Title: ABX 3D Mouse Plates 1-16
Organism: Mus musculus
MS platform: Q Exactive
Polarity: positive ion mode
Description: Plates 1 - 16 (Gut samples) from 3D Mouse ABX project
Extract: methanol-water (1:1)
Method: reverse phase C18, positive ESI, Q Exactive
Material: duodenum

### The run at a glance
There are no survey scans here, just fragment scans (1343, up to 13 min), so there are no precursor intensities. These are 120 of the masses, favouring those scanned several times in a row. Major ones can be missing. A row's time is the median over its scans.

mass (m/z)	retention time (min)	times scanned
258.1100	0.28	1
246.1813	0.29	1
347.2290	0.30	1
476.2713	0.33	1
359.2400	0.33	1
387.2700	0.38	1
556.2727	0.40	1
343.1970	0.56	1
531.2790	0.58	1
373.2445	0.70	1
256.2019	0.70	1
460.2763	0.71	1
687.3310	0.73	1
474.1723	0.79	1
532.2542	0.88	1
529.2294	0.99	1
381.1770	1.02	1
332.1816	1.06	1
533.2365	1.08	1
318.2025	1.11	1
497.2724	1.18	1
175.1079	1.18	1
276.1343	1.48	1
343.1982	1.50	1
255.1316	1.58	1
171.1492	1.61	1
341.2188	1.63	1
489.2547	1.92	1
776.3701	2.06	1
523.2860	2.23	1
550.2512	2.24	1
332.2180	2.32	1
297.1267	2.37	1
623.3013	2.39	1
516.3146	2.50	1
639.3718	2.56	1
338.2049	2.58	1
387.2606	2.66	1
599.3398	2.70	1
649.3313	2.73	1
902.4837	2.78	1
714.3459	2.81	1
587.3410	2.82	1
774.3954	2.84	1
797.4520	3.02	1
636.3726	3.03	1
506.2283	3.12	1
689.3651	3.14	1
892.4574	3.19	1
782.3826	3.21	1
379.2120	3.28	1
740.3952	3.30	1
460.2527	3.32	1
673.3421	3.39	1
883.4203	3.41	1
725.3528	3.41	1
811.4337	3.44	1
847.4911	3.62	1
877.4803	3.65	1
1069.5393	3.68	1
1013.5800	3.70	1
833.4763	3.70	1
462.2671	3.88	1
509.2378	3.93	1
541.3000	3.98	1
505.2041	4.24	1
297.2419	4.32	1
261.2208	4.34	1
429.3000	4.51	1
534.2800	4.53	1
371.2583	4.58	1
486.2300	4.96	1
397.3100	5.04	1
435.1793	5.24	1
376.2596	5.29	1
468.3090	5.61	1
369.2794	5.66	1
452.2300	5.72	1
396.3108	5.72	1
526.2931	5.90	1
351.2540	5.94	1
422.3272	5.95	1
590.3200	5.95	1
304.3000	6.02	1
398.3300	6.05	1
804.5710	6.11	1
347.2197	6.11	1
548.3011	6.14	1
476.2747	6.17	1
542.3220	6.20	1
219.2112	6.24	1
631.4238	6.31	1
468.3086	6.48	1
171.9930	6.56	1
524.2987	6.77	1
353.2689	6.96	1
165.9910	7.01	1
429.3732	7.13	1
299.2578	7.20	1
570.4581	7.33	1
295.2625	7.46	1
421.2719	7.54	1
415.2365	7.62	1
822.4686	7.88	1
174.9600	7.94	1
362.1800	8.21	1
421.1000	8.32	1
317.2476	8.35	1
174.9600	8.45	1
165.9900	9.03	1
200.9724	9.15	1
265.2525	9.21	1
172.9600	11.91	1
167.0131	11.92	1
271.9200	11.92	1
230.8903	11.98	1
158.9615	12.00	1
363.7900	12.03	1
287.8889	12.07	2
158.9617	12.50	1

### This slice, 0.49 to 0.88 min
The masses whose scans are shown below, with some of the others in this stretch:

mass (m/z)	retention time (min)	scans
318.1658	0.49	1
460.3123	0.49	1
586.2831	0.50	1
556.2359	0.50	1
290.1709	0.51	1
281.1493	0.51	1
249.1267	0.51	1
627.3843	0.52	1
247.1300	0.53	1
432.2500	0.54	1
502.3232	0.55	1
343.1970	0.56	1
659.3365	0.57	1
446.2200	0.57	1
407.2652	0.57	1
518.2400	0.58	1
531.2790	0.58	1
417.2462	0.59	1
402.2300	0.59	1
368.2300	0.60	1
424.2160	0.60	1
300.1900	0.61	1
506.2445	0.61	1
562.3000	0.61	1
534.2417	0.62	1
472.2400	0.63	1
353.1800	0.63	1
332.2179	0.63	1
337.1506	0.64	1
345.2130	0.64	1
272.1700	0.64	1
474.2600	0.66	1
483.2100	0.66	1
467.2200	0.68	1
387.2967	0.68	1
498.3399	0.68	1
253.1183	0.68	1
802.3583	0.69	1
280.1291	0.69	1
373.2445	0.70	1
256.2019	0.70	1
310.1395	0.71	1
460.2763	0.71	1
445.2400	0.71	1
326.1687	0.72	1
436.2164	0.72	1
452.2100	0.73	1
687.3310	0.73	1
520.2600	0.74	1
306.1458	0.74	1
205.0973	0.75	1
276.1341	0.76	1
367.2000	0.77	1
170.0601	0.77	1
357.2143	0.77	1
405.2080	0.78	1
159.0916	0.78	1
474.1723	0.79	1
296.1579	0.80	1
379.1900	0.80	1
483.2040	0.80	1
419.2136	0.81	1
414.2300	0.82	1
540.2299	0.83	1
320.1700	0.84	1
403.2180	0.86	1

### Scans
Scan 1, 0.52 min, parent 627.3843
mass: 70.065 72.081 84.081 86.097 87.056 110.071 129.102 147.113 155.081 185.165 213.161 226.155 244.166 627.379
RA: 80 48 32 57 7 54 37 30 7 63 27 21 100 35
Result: C28H51N8O8+; most likely C28H50N8O8 as [M+H]+. No structure assigned. Confidence 0.79.
Peaks:
627.379 = C28H51N8O8+ precursor
244.166 = C11H22N3O3+
226.155 = C11H20N3O2+
213.161 = C11H21N2O2+
185.165 = C10H21N2O+
155.081 = C7H11N2O2+
147.113 = C6H15N2O2+
110.071 = C5H8N3+
87.056 = C3H7N2O+
86.097 = C5H12N+
84.081 = C5H10N+
72.081 = C4H10N+
70.065 = C4H8N+

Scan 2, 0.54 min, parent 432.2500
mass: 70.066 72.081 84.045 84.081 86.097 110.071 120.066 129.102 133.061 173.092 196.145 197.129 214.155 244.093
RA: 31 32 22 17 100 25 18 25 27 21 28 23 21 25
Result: Candidate ion formulas, none certain: C23H34N3O5+ 0.60. Top candidate: [M+H]+ of C23H33N3O5. Assuming C23H34N3O5+: fragment formulas: 244.093 C9H14N3O5+, 214.155 C10H20N3O2+, 197.129 C10H17N2O2+, 196.145 C10H18N3O+, 173.092 C7H13N2O3+, 133.061 C4H9N2O3+, 120.066 C4H10NO3+, 110.071 C5H8N3+, 86.097 C5H12N+, 84.081 C5H10N+, 84.045 C4H6NO+, 72.081 C4H10N+, 70.066 C4H8N+. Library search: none.

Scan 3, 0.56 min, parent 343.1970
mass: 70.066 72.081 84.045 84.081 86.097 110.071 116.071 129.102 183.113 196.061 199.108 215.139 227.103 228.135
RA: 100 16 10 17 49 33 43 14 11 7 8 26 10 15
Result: Tentatively Leu-Asn-Pro, CC(C)CC(N)C(=O)NC(CC(N)=O)C(=O)N1CCCC1C(=O)O or a related isomer (C15H26N4O5, [M+H]+). Confidence 0.52.
Peaks:
228.135 = C10H18N3O3+
227.103 = C10H15N2O4+
215.139 = C10H19N2O3+
199.108 = C9H15N2O3+
196.061 = C9H10NO4+
183.113 = C9H15N2O2+
116.071 = C5H10NO2+
110.071 = C5H8N3+
86.097 = C5H12N+
84.081 = C5H10N+
84.045 = C4H6NO+
72.081 = C4H10N+
70.066 = C4H8N+
Possible structures for C15H26N4O5 [M+H]+ (probability):
Leu-Asn-Pro, CC(C)CC(N)C(=O)NC(CC(N)=O)C(=O)N1CCCC1C(=O)O 38%
Ile-Asn-Pro, CCC(C)C(N)C(=O)NC(CC(N)=O)C(=O)N1CCCC1C(=O)O 7%
something else 55%

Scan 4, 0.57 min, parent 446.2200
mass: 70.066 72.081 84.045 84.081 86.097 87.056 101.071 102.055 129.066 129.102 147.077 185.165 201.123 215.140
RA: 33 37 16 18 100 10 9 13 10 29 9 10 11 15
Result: Small ions: 147.077 C5H11N2O3+, 129.066 C5H9N2O2+, 102.055 C4H8NO2+, 101.071 C4H9N2O+, 87.056 C3H7N2O+, 86.097 C5H12N+, 84.081 C5H10N+, 84.045 C4H6NO+, 72.081 C4H10N+, 70.066 C4H8N+. Commonly read as 86.097 (leucine or isoleucine immonium), 84.081 (lysine or pipecolate immonium), 84.045 (glutamate or glutamine fragment), though other structures fit. No formula scored well. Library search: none.

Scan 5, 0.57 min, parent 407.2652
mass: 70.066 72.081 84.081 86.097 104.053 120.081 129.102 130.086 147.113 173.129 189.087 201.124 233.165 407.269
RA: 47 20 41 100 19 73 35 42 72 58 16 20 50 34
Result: C21H35N4O4+; most likely C21H34N4O4 as [M+H]+. No structure assigned. Confidence 0.97. Class: Polypeptides.
Peaks:
407.269 = C21H35N4O4+ precursor
233.165 = C14H21N2O+
201.124 = C9H17N2O3+
189.087 = C7H13N2O4+
173.129 = C8H17N2O2+
147.113 = C6H15N2O2+
130.086 = C6H12NO2+
120.081 = C8H10N+
86.097 = C5H12N+
84.081 = C5H10N+
72.081 = C4H10N+
70.066 = C4H8N+
Possible structures for C21H34N4O4 [M+H]+ (probability):
phenylalanylleucyllysine, CC(C)CC(NC(=O)C(N)Cc1ccccc1)C(=O)NC(CCCCN)C(=O)O 19%
FIK, CCC(C)C(NC(=O)C(N)Cc1ccccc1)C(=O)NC(CCCCN)C(=O)O 13%
leucylphenylalanyllysine, CC(C)CC(N)C(=O)NC(Cc1ccccc1)C(=O)NC(CCCCN)C(=O)O 3%
something else 65%

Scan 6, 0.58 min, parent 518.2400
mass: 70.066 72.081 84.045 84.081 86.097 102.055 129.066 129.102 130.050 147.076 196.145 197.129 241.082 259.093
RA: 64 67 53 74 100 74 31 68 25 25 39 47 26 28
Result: Small ions: 147.076 C5H11N2O3+, 130.050 C5H8NO3+, 129.066 C5H9N2O2+, 102.055 C4H8NO2+, 86.097 C5H12N+, 84.081 C5H10N+, 84.045 C4H6NO+, 72.081 C4H10N+, 70.066 C4H8N+. Commonly read as 86.097 (leucine or isoleucine immonium), 84.081 (lysine or pipecolate immonium), 84.045 (glutamate or glutamine fragment), though other structures fit. No formula scored well. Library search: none.

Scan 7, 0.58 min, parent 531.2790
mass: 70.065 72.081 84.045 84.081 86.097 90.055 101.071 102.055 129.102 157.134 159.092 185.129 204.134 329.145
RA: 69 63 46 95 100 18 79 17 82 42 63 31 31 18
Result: Small ions: 159.092 C10H11N2+, 157.134 C8H17N2O+, 102.055 C4H8NO2+, 101.071 C4H9N2O+, 90.055 C3H8NO2+, 86.097 C5H12N+, 84.081 C5H10N+, 84.045 C4H6NO+, 72.081 C4H10N+, 70.065 C4H8N+. Commonly read as 159.092 (tryptophan immonium), 86.097 (leucine or isoleucine immonium), 84.081 (lysine or pipecolate immonium), though other structures fit. No formula scored well. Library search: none.

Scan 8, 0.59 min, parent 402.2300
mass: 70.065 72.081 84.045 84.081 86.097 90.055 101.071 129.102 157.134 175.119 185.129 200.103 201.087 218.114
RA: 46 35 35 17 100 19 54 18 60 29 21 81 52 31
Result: Small ions: 157.134 C8H17N2O+, 101.071 C4H9N2O+, 90.055 C3H8NO2+, 86.097 C5H12N+, 84.081 C5H10N+, 84.045 C4H6NO+, 72.081 C4H10N+, 70.065 C4H8N+. Commonly read as 86.097 (leucine or isoleucine immonium), 84.081 (lysine or pipecolate immonium), 84.045 (glutamate or glutamine fragment), though other structures fit. No formula scored well. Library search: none.

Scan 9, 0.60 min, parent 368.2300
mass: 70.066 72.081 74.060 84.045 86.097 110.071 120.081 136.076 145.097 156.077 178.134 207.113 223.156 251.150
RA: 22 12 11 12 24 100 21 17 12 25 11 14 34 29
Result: Tentatively CC(C)CC(N)C(=O)NC(Cc1cnc[nH]1)C(=O)NC(C(=O)O)C(C)C or a related isomer (C17H29N5O4, [M+H]+). Confidence 0.51.
Peaks:
251.150 = C12H19N4O2+
223.156 = C11H19N4O+
207.113 = C11H15N2O2+
178.134 = C10H16N3+
156.077 = C6H10N3O2+
145.097 = C6H13N2O2+
136.076 = C8H10NO+
120.081 = C8H10N+
110.071 = C5H8N3+
86.097 = C5H12N+
84.045 = C4H6NO+
74.060 = C3H8NO+
72.081 = C4H10N+
70.066 = C4H8N+

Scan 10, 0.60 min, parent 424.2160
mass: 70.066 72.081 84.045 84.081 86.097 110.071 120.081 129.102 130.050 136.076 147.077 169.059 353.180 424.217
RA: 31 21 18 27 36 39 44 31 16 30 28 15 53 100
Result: C17H31N5NaO6+; most likely C17H31N5O6 as [M+Na]+. No structure assigned. Confidence 0.92. Class: Polypeptides. A better scan would help confirm this.
Peaks:
424.217 = C17H31N5NaO6+ precursor
353.180 = C14H26N4NaO5+
169.059 = C5H10N2NaO3+
147.077 = C5H11N2O3+
136.076 = C8H10NO+
130.050 = C5H8NO3+
120.081 = C8H10N+
110.071 = C5H8N3+
86.097 = C5H12N+
84.081 = C5H10N+
84.045 = C4H6NO+
72.081 = C4H10N+
70.066 = C4H8N+
Possible structures for C17H31N5O6 [M+Na]+ (probability):
CCC(C)C(NC(=O)C(C)NC(=O)C(N)CCC(N)=O)C(=O)NC(C)C(=O)O (in silico) 12%
CC(C)CC(NC(=O)C(C)NC(=O)C(N)CCC(N)=O)C(=O)NC(C)C(=O)O (in silico) 4%
something else 84%

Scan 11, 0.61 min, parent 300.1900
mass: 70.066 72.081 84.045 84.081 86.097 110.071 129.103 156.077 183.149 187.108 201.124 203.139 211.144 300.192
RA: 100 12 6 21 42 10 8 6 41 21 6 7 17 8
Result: C14H26N3O4+; most likely C14H25N3O4 as [M+H]+. No structure assigned. Confidence 0.95.
Peaks:
300.192 = C14H26N3O4+ precursor
211.144 = C11H19N2O2+
203.139 = C9H19N2O3+
201.124 = C9H17N2O3+
187.108 = C8H15N2O3+
183.149 = C10H19N2O+
156.077 = C6H10N3O2+
110.071 = C5H8N3+
86.097 = C5H12N+
84.081 = C5H10N+
84.045 = C4H6NO+
72.081 = C4H10N+
70.066 = C4H8N+
Possible structures for C14H25N3O4 [M+H]+ (probability):
Ile-Pro-Ala, CCC(C)C(N)C(=O)N1CCCC1C(=O)NC(C)C(=O)O 16%
Leu-Pro-Ala, CC(C)CC(N)C(=O)N1CCCC1C(=O)NC(C)C(=O)O 11%
something else 73%

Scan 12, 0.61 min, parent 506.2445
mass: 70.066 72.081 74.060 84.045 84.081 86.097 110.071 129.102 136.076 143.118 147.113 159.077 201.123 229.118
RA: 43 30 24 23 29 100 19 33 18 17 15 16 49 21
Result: Ion formula probably C20H36N5O10+. Confidence 0.65.
Peaks:
201.123 = C9H17N2O3+
159.077 = C6H11N2O3+
147.113 = C6H15N2O2+
143.118 = C7H15N2O+
136.076 = C8H10NO+
110.071 = C5H8N3+
86.097 = C5H12N+
84.081 = C5H10N+
84.045 = C4H6NO+
74.060 = C3H8NO+
72.081 = C4H10N+
70.066 = C4H8N+

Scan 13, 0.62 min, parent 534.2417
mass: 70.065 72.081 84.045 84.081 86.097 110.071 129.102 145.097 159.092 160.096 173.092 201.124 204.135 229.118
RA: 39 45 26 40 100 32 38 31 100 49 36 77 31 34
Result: Ion formula probably C21H36N5O11+. Confidence 0.65.
Peaks:
229.118 = C10H17N2O4+
204.135 = C8H18N3O3+
201.124 = C9H17N2O3+
173.092 = C7H13N2O3+
159.092 = C10H11N2+
145.097 = C6H13N2O2+
110.071 = C5H8N3+
86.097 = C5H12N+
84.081 = C5H10N+
84.045 = C4H6NO+
72.081 = C4H10N+
70.065 = C4H8N+

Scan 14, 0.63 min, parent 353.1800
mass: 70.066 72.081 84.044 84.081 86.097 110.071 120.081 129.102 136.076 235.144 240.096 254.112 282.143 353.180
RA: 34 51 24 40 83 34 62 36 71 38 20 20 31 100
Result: Small ions: 136.076 C8H10NO+, 120.081 C8H10N+, 110.071 C5H8N3+, 86.097 C5H12N+, 84.081 C5H10N+, 84.044 C4H6NO+, 72.081 C4H10N+, 70.066 C4H8N+. Commonly read as 136.076 (tyrosine immonium), 120.081 (phenylalanine immonium), 110.071 (histidine immonium), though other structures fit. No formula scored well. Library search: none.

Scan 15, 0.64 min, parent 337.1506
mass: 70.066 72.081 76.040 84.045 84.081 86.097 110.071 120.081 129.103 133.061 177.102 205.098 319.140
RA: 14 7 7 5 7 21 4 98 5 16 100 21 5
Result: Tentatively NCC(=O)NC(Cc1ccccc1)C(=O)NCC(=O)NCC(=O)O or a related isomer (C15H20N4O5, [M+H]+). Confidence 0.52. Class: Polypeptides.
Peaks:
319.140 = C15H19N4O4+
205.098 = C11H13N2O2+
177.102 = C10H13N2O+
133.061 = C4H9N2O3+
120.081 = C8H10N+
110.071 = C5H8N3+
86.097 = C5H12N+
84.081 = C5H10N+
84.045 = C4H6NO+
76.040 = C2H6NO2+
72.081 = C4H10N+
70.066 = C4H8N+

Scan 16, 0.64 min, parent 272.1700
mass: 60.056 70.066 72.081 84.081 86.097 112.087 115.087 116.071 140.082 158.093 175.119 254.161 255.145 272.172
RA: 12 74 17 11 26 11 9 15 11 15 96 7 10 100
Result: Mass differences fit NH3 to 255.145. Small ions: 158.093 C6H12N3O2+, 140.082 C6H10N3O+, 115.087 C5H11N2O+, 112.087 C5H10N3+, 86.097 C5H12N+, 84.081 C5H10N+, 72.081 C4H10N+, 70.066 C4H8N+. Commonly read as 86.097 (leucine or isoleucine immonium), 70.066 (proline immonium), though other structures fit. No formula scored well. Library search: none.

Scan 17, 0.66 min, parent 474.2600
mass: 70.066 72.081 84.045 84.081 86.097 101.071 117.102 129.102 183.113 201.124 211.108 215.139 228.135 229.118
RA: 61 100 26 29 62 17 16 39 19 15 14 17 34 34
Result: Small ions: 117.102 C5H13N2O+, 101.071 C4H9N2O+, 86.097 C5H12N+, 84.081 C5H10N+, 84.045 C4H6NO+, 72.081 C4H10N+, 70.066 C4H8N+. Commonly read as 86.097 (leucine or isoleucine immonium), 84.081 (lysine or pipecolate immonium), 84.045 (glutamate or glutamine fragment), though other structures fit. Candidate ion formulas, none certain: C25H36N3O6+ 0.42. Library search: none.

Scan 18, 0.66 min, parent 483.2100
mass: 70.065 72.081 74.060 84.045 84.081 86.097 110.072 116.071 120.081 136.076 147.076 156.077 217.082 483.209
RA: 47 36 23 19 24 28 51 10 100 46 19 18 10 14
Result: C21H31N4O9+; most likely C21H30N4O9 as [M+H]+. No structure assigned. Confidence 0.87.
Peaks:
483.209 = C21H31N4O9+ precursor
217.082 = C8H13N2O5+
156.077 = C6H10N3O2+
147.076 = C5H11N2O3+
136.076 = C8H10NO+
120.081 = C8H10N+
116.071 = C5H10NO2+
110.072 = C5H8N3+
86.097 = C5H12N+
84.081 = C5H10N+
84.045 = C4H6NO+
74.060 = C3H8NO+
72.081 = C4H10N+
70.065 = C4H8N+
Possible structures for C21H30N4O9 [M+H]+ (probability):
CC(O)C(NC(=O)C(CCC(=O)O)NC(=O)C(N)Cc1ccccc1)C(=O)NC(CO)C(=O)O (in silico) 9%
CC(O)C(NC(=O)C(N)Cc1ccccc1)C(=O)NC(CCC(=O)O)C(=O)NC(CO)C(=O)O (in silico) 5%
something else 86%

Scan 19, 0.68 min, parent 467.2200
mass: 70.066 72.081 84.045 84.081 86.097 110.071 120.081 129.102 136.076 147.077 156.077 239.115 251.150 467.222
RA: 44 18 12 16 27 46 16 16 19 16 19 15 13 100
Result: Small ions: 156.077 C6H10N3O2+, 147.077 C5H11N2O3+, 120.081 C8H10N+, 110.071 C5H8N3+, 86.097 C5H12N+, 84.081 C5H10N+, 84.045 C4H6NO+, 72.081 C4H10N+, 70.066 C4H8N+. Commonly read as 120.081 (phenylalanine immonium), 110.071 (histidine immonium), 86.097 (leucine or isoleucine immonium), though other structures fit. No formula scored well. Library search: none.

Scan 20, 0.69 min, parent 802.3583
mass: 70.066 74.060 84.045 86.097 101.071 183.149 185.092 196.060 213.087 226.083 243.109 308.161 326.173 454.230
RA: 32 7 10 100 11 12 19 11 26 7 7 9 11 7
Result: C32H52N9O15+; most likely C32H51N9O15 as [M+H]+. No structure assigned. Confidence 0.76.
Peaks:
243.109 = C9H15N4O4+
213.087 = C9H13N2O4+
196.060 = C9H10NO4+
185.092 = C8H13N2O3+
183.149 = C10H19N2O+
101.071 = C4H9N2O+
86.097 = C5H12N+
84.045 = C4H6NO+
74.060 = C3H8NO+
70.066 = C4H8N+
Possible structures for C32H51N9O15 [M+H]+ (probability):
CCC(C)C(NC(=O)C1CCCN1C(=O)C(N)CC(=O)O)C(=O)NC(CCC(N)=O)C(=O)NC(CC(N)=O)C(=O)NC(C(=O)NC(CC(=O)O)C(=O)O)C(C)O (in silico) 17%
something else 83%

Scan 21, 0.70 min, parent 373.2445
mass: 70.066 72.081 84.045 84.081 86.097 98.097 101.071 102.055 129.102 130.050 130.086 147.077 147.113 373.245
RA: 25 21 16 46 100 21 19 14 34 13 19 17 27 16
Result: Tentatively Ile-Ile-Gln, CCC(C)C(N)C(=O)NC(C(=O)NC(CCC(N)=O)C(=O)O)C(C)CC or a related isomer (C17H32N4O5, [M+H]+). Confidence 0.52.
Peaks:
373.245 = C17H33N4O5+ precursor
147.113 = C6H15N2O2+
147.077 = C5H11N2O3+
130.086 = C6H12NO2+
130.050 = C5H8NO3+
102.055 = C4H8NO2+
101.071 = C4H9N2O+
98.097 = C6H12N+
86.097 = C5H12N+
84.081 = C5H10N+
84.045 = C4H6NO+
72.081 = C4H10N+
70.066 = C4H8N+
Possible structures for C17H32N4O5 [M+H]+ (probability):
Ile-Ile-Gln, CCC(C)C(N)C(=O)NC(C(=O)NC(CCC(N)=O)C(=O)O)C(C)CC 16%
Ile-Leu-Gln, CCC(C)C(N)C(=O)NC(CC(C)C)C(=O)NC(CCC(N)=O)C(=O)O 5%
Leu-Ile-Gln, CCC(C)C(NC(=O)C(N)CC(C)C)C(=O)NC(CCC(N)=O)C(=O)O 4%
Leu-Leu-Gln, CC(C)CC(N)C(=O)NC(CC(C)C)C(=O)NC(CCC(N)=O)C(=O)O 4%
something else 71%

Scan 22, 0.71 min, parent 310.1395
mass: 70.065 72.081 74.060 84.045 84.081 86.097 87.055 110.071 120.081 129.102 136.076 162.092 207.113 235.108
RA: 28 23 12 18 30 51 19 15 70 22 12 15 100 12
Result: Likely Ser-Phe-Gly, NC(CO)C(=O)NC(Cc1ccccc1)C(=O)NCC(=O)O or a close isomer (C14H19N3O5, [M+H]+). Confidence 0.72. Class: Polypeptides.
Peaks:
235.108 = C12H15N2O3+
207.113 = C11H15N2O2+
162.092 = C10H12NO+
136.076 = C8H10NO+
120.081 = C8H10N+
110.071 = C5H8N3+
87.055 = C3H7N2O+
86.097 = C5H12N+
84.081 = C5H10N+
84.045 = C4H6NO+
74.060 = C3H8NO+
72.081 = C4H10N+
70.065 = C4H8N+

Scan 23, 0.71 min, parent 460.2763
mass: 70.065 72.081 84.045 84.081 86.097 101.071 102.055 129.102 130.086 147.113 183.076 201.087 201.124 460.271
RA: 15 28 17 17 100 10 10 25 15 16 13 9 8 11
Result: C20H38N5O7+; most likely C20H37N5O7 as [M+H]+. No structure assigned. A better scan would help confirm this. Confidence 0.82.
Peaks:
201.124 = C9H17N2O3+
201.087 = C8H13N2O4+
183.076 = C8H11N2O3+
147.113 = C6H15N2O2+
130.086 = C6H12NO2+
102.055 = C4H8NO2+
101.071 = C4H9N2O+
86.097 = C5H12N+
84.081 = C5H10N+
84.045 = C4H6NO+
72.081 = C4H10N+
70.065 = C4H8N+

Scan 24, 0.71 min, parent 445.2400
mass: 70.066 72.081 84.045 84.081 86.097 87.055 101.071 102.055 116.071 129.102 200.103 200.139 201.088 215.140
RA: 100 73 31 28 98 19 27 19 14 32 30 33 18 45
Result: Small ions: 116.071 C5H10NO2+, 102.055 C4H8NO2+, 101.071 C4H9N2O+, 87.055 C3H7N2O+, 86.097 C5H12N+, 84.081 C5H10N+, 84.045 C4H6NO+, 72.081 C4H10N+, 70.066 C4H8N+. Commonly read as 86.097 (leucine or isoleucine immonium), 84.081 (lysine or pipecolate immonium), 84.045 (glutamate or glutamine fragment), though other structures fit. No formula scored well. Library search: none.

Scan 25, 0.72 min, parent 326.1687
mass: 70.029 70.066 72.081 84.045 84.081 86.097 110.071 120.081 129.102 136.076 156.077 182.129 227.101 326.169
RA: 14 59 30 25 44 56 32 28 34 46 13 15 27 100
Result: Ion formula probably C13H25N3NaO5+. Confidence 0.80.
Peaks:
326.169 = C13H25N3NaO5+ precursor
227.101 = C8H16N2NaO4+
182.129 = C9H16N3O+
156.077 = C6H10N3O2+
136.076 = C8H10NO+
120.081 = C8H10N+
110.071 = C5H8N3+
86.097 = C5H12N+
84.081 = C5H10N+
84.045 = C4H6NO+
72.081 = C4H10N+
70.066 = C4H8N+
70.029 = C3H4NO+

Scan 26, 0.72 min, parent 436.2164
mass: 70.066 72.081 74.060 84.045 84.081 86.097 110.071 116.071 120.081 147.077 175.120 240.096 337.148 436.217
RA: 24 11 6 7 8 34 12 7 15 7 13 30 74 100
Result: C18H31N5NaO6+; most likely C18H31N5O6 as [M+Na]+. No structure assigned. Confidence 0.76.
Peaks:
436.217 = C18H31N5NaO6+ precursor
337.148 = C13H22N4NaO5+
240.096 = C8H15N3NaO4+
147.077 = C5H11N2O3+
120.081 = C8H10N+
116.071 = C5H10NO2+
110.071 = C5H8N3+
86.097 = C5H12N+
84.081 = C5H10N+
84.045 = C4H6NO+
74.060 = C3H8NO+
72.081 = C4H10N+
70.066 = C4H8N+

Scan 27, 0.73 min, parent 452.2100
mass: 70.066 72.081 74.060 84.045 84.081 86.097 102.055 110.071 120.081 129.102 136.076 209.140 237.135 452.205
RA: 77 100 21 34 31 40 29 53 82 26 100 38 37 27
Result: Ion formula probably C23H34NO6S+. This spectrum alone may not be enough to confirm it. Confidence 0.61.
Peaks:
452.205 = C23H34NO6S+ precursor
237.135 = C10H21O6+
136.076 = C8H10NO+
120.081 = C8H10N+
102.055 = C4H8NO2+
86.097 = C5H12N+
84.081 = C5H10N+
84.045 = C4H6NO+
74.060 = C3H8NO+
72.081 = C4H10N+
70.066 = C4H8N+

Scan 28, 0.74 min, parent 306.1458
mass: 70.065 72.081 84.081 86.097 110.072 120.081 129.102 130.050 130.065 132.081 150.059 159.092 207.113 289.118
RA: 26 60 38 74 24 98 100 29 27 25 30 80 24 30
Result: Ion formula probably C15H20N3O4+. Confidence 0.64.
Peaks:
289.118 = C15H17N2O4+
207.113 = C11H15N2O2+
159.092 = C10H11N2+
132.081 = C9H10N+
130.065 = C9H8N+
130.050 = C5H8NO3+
120.081 = C8H10N+
110.072 = C5H8N3+
86.097 = C5H12N+
84.081 = C5H10N+
72.081 = C4H10N+
70.065 = C4H8N+

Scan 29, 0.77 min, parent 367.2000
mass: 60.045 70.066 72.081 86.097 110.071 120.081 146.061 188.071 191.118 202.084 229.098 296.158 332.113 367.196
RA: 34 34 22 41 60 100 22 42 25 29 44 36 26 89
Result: Small ions: 120.081 C8H10N+, 110.071 C5H8N3+, 86.097 C5H12N+, 72.081 C4H10N+, 70.066 C4H8N+, 60.045 C2H6NO+. Commonly read as 120.081 (phenylalanine immonium), 110.071 (histidine immonium), 86.097 (leucine or isoleucine immonium), though other structures fit. No formula scored well. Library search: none.

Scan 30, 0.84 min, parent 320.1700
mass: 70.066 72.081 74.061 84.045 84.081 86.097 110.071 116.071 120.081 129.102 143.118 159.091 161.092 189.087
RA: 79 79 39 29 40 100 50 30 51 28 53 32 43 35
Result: Small ions: 161.092 C6H13N2O3+, 159.091 C10H11N2+, 143.118 C7H15N2O+, 120.081 C8H10N+, 116.071 C5H10NO2+, 110.071 C5H8N3+, 86.097 C5H12N+, 84.081 C5H10N+, 84.045 C4H6NO+, 74.061 C3H8NO+, 72.081 C4H10N+, 70.066 C4H8N+. Commonly read as 159.091 (tryptophan immonium), 120.081 (phenylalanine immonium), 110.071 (histidine immonium), though other structures fit. No formula scored well. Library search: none.

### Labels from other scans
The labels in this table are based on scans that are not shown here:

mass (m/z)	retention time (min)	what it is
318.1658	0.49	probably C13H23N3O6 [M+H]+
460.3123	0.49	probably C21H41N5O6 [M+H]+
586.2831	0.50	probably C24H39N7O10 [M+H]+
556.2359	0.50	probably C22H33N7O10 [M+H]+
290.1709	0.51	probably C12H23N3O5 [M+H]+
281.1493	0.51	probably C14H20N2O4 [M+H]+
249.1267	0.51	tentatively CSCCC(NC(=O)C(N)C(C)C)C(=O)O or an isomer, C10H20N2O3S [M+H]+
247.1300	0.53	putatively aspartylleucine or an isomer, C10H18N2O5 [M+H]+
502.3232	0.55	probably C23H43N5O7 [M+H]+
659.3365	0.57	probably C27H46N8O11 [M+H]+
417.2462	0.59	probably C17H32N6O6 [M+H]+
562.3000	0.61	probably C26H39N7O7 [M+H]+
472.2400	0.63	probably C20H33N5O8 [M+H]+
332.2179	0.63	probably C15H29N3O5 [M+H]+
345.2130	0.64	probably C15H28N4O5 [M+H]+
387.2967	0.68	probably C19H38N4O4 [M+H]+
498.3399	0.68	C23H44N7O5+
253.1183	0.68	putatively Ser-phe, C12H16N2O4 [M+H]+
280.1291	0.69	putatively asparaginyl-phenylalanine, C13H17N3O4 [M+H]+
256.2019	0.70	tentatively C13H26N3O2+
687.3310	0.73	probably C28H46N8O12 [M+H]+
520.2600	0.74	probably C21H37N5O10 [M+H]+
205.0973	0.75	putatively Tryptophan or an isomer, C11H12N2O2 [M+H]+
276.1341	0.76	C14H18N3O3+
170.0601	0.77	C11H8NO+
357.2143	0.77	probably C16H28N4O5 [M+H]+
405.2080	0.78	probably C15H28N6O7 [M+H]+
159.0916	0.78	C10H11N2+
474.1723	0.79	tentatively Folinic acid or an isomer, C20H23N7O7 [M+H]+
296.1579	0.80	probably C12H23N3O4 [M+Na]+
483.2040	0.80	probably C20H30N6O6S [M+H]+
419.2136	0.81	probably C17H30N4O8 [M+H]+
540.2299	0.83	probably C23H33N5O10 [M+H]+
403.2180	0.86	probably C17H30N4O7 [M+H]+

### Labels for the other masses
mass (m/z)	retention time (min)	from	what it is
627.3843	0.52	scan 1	probably C28H50N8O8 [M+H]+
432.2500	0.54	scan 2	unknown
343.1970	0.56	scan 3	tentatively Leu-Asn-Pro or an isomer, C15H26N4O5 [M+H]+
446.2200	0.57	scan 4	unknown
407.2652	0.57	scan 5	probably C21H34N4O4 [M+H]+
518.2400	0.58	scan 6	unknown
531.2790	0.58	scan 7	unknown
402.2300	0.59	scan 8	unknown
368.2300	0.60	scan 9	tentatively CC(C)CC(N)C(=O)NC(Cc1cnc[nH]1)C(=O)NC(C(=O)O)C(C)C or an isomer, C17H29N5O4 [M+H]+
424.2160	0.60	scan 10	probably C17H31N5O6 [M+Na]+
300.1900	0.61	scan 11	probably C14H25N3O4 [M+H]+
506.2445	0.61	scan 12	tentatively C20H36N5O10+
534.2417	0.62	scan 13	tentatively C21H36N5O11+
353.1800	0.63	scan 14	unknown
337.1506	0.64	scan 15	tentatively NCC(=O)NC(Cc1ccccc1)C(=O)NCC(=O)NCC(=O)O or an isomer, C15H20N4O5 [M+H]+
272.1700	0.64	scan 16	unknown
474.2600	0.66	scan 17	unknown
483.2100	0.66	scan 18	probably C21H30N4O9 [M+H]+
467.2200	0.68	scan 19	unknown
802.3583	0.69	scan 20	probably C32H51N9O15 [M+H]+
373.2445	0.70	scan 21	tentatively Ile-Ile-Gln or an isomer, C17H32N4O5 [M+H]+
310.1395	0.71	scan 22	likely Ser-Phe-Gly or an isomer, C14H19N3O5 [M+H]+
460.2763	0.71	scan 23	probably C20H37N5O7 [M+H]+
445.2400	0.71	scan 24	unknown
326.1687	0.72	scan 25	tentatively C13H25N3NaO5+
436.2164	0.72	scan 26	probably C18H31N5O6 [M+Na]+
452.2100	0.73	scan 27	tentatively C23H34NO6S+
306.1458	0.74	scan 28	tentatively C15H20N3O4+
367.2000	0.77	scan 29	unknown
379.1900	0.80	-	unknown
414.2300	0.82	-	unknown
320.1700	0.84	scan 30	unknown